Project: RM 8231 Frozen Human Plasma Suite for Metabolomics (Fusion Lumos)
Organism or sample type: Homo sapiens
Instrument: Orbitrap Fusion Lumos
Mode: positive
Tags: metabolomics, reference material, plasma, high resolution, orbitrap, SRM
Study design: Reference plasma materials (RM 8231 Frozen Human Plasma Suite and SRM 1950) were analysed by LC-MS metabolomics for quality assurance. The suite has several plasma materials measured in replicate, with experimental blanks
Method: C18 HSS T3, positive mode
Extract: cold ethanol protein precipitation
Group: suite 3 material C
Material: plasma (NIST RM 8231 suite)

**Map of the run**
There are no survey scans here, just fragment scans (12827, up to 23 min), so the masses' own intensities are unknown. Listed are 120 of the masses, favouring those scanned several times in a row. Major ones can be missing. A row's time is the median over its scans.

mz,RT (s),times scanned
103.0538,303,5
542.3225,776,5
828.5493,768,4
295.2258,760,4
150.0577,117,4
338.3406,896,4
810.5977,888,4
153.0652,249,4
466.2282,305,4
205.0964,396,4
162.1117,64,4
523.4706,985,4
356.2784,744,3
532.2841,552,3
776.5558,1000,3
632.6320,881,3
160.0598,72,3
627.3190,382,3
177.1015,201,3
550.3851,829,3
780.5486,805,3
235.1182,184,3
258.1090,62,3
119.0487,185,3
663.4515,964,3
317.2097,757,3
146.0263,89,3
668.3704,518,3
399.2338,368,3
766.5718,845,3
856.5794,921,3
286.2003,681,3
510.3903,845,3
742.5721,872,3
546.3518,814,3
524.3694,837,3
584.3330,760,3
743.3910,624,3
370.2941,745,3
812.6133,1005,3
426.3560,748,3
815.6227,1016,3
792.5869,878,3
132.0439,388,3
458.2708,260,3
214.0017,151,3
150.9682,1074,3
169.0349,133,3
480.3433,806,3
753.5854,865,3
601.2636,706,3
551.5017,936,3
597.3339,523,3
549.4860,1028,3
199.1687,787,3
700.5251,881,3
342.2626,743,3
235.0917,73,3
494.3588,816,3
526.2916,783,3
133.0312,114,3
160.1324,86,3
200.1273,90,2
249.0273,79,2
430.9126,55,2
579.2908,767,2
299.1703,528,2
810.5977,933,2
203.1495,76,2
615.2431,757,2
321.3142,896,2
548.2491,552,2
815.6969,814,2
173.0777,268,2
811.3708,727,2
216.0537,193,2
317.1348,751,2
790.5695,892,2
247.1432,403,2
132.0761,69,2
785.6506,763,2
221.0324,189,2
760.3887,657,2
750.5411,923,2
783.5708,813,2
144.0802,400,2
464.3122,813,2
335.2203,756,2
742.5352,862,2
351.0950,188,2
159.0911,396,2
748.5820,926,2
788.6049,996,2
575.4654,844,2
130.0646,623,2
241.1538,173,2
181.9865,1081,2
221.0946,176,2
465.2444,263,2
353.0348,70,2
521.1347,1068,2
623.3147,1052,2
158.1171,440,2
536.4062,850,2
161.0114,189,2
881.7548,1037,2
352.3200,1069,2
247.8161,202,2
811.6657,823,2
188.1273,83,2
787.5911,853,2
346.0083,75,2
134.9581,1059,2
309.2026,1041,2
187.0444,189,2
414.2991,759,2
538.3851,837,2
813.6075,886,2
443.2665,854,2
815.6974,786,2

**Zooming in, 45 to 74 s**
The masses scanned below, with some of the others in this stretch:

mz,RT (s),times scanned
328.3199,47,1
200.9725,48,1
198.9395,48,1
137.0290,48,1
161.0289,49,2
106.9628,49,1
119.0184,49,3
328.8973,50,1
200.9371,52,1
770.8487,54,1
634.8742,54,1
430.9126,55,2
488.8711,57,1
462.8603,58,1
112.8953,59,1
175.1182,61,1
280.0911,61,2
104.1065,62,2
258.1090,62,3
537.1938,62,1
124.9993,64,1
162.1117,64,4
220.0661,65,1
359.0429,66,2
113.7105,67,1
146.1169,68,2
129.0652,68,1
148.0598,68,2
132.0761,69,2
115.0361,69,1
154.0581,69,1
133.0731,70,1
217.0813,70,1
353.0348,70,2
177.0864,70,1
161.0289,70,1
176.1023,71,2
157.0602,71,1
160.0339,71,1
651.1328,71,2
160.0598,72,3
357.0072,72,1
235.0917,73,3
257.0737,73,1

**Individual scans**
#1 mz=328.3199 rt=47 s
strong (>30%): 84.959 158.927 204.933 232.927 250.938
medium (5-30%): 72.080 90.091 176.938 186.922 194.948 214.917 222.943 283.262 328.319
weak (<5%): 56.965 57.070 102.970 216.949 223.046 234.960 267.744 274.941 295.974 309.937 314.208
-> Ion formula probably C20H42NO2+. Much of the strong signal is not assigned to this ion.

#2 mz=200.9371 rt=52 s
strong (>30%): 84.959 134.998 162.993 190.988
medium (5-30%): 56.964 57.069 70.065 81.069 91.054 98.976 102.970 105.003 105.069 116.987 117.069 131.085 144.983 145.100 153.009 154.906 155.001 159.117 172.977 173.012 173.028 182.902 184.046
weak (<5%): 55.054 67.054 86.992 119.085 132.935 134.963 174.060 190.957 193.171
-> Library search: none. Formula: undetermined.

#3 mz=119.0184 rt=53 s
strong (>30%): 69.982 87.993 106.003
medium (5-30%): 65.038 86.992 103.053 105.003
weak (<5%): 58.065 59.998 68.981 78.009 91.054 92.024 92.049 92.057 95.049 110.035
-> Probably not a sample metabolite as such: magnesium adduct ion, MgC2H7O4+. This scan alone may not settle the call.

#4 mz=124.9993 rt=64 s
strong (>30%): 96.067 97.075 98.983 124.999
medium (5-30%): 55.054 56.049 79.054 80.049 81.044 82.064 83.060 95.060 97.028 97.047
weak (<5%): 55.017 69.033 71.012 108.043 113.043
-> Composition C2H6O4P+; not identified further. May be an in-source fragment.

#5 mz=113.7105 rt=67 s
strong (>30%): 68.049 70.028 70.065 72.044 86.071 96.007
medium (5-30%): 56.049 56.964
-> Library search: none. Formula: undetermined.

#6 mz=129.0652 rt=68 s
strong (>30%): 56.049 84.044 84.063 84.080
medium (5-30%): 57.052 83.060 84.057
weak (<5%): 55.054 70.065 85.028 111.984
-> Composition C5H9N2O2+; not identified further.

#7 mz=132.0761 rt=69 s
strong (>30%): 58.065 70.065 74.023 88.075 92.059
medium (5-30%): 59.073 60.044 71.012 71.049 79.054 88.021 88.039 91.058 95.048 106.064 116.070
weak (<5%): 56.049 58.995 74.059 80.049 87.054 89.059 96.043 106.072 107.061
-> Composition C4H10N3O2+; not identified further. This scan alone may not settle the call.

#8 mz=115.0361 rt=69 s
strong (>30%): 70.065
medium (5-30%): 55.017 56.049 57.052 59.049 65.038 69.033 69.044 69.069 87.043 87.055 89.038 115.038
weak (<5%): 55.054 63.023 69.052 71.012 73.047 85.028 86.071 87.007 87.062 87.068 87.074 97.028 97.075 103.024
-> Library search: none. Formula: undetermined. By mass alone: 69.044 C3H5N2+, 59.049 C3H7O+.

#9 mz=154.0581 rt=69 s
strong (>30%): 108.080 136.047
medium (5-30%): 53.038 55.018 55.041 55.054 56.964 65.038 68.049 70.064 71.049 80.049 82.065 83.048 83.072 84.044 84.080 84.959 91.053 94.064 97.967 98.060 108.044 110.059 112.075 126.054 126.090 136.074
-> Composition C4H9N3NaO2+; not identified further. This scan alone may not settle the call.

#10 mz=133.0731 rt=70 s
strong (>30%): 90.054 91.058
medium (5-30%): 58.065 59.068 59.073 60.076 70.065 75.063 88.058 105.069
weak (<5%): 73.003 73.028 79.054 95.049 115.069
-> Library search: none. Formula: undetermined. By mass alone: 90.054 C3H8NO2+, 70.065 C4H8N+, 58.065 C3H8N+.

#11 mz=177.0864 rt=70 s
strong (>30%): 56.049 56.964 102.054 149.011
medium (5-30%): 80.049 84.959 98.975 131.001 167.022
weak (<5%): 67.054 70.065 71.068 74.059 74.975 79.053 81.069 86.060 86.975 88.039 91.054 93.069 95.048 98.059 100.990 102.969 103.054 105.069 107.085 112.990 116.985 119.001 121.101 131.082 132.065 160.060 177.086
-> Likely formula C6H12N2O4 ([M+H]+, ion C6H13N2O4+).
Possible structures for C6H12N2O4 [M+H]+ (probability): Ethylenediaminediacetic acid, O=C(O)CNCCNCC(=O)O: 44% | 2-amino-4-(2-aminoacetyl)oxybutanoic acid, NCC(=O)OCCC(N)C(=O)O: 19% | 2-amino-3-(carboxymethylamino)butanoic acid, CC(NCC(=O)O)C(N)C(=O)O: 6% | none of these: 31%
Annotated peaks: 56.049: C3H6N+ | 80.049: C5H6N+ | 102.054: C4H8NO2+ | 177.086: C6H13N2O4+ precursor

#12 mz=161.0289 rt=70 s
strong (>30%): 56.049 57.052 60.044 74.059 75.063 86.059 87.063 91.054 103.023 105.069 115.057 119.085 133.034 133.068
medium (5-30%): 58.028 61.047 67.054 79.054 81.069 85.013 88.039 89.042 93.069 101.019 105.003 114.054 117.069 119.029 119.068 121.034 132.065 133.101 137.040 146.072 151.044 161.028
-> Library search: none. Formula: undetermined. Neutral losses: CO to 133.034.

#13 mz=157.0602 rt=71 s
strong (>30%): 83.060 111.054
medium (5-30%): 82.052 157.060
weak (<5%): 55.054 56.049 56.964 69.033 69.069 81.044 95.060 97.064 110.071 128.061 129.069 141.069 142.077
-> Likely O=C(O)C(O)Cc1c[nH]cn1 (C6H8N2O3, [M+H]+).
Possible structures for C6H8N2O3 [M+H]+ (probability): O=C(O)C(O)Cc1c[nH]cn1: 81% | none of these: 19%
Annotated peaks: 83.060: C4H7N2+ (*Cc1c[nH]cn1) | 111.054: C5H7N2O+ | 157.060: C6H9N2O3+ precursor

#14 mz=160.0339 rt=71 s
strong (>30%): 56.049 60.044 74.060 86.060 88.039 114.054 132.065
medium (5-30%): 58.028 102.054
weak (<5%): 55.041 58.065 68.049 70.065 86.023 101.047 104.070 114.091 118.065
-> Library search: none. Formula: undetermined. By mass alone: 88.039 C3H6NO2+, 60.044 C2H6NO+, 58.028 C2H4NO+.

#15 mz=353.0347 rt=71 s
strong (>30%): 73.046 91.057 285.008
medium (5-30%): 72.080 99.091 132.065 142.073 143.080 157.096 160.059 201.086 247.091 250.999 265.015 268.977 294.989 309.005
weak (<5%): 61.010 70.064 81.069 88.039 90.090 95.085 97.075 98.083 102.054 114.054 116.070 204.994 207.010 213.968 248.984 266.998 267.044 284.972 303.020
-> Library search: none. Formula: undetermined. By mass alone: 143.080 C6H11N2O2+, 132.065 C5H10NO3+, 99.091 C5H11N2+, 72.080 C4H10N+.

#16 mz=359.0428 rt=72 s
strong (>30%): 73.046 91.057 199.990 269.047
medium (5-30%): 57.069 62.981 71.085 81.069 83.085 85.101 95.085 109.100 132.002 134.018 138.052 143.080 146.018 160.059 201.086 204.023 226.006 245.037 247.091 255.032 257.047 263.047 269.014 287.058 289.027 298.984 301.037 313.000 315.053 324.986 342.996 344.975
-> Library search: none. Formula: undetermined. Neutral losses: C2H6O to 313.000. By mass alone: 143.080 C6H11N2O2+, 109.100 C8H13+, 95.085 C7H11+, 85.101 C6H13+, 83.085 C6H11+, 81.069 C6H9+, 71.085 C5H11+, 57.069 C4H9+.

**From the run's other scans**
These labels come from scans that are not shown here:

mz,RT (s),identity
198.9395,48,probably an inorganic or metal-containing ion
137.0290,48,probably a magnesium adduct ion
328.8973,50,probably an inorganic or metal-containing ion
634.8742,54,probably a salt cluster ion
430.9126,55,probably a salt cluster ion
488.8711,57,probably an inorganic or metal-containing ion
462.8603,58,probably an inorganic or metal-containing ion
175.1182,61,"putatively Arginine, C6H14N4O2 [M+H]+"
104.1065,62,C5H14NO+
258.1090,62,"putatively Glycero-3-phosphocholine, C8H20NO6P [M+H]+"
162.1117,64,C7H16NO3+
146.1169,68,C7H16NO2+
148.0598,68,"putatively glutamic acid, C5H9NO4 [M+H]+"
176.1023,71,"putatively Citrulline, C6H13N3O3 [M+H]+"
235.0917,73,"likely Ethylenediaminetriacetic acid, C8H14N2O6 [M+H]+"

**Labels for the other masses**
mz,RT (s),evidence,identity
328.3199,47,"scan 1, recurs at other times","tentatively C20H42NO2+ (the spectrum may be mixed) (perhaps background, or a peak's tail)"
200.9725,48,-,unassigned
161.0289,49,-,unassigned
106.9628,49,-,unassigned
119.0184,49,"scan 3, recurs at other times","probably a magnesium adduct ion (perhaps background, or a peak's tail)"
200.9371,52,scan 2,unassigned
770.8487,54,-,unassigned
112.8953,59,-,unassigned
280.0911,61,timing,probably [M+Na]+ of the molecule that gives 258.1090 (putatively Glycero-3-phosphocholine)
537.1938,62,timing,probably [2M+Na]+ of the molecule that gives 258.1090 (putatively Glycero-3-phosphocholine)
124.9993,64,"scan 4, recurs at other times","probably C2H6O4P+ (perhaps background, or a peak's tail)"
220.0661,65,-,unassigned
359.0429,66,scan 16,unassigned
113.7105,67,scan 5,unassigned
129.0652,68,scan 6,probably C5H9N2O2+
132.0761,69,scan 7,probably C4H10N3O2+
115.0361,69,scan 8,unassigned
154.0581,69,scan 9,probably C4H9N3NaO2+
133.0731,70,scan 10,unassigned
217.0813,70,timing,probably [M+H-H2O]+ of the molecule that gives 235.0917 (likely Ethylenediaminetriacetic acid)
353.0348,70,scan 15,unassigned
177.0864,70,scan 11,probably C6H12N2O4 [M+H]+
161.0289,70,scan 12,unassigned
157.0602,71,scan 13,"likely O=C(O)C(O)Cc1c[nH]cn1, C6H8N2O3 [M+H]+"
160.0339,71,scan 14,unassigned
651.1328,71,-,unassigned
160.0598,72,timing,probably [M+H-NH3]+ of the molecule that gives 177.0864 (C6H12N2O4)
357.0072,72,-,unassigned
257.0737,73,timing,probably [M+Na]+ of the molecule that gives 235.0917 (likely Ethylenediaminetriacetic acid)

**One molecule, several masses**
- At 62 s, 3 masses probably come from one molecule, putatively Glycero-3-phosphocholine (C8H20NO6P): 258.1090 [M+H]+, 280.0911 [M+Na]+ and 537.1938 [2M+Na]+.
- At 70 s, 2 masses probably come from one molecule, C6H12N2O4: 177.0864 [M+H]+ and 160.0598 [M+H-NH3]+.
- At 73 s, 3 masses probably come from one molecule, likely Ethylenediaminetriacetic acid (C8H14N2O6): 235.0917 [M+H]+, 257.0737 [M+Na]+ and 217.0813 [M+H-H2O]+.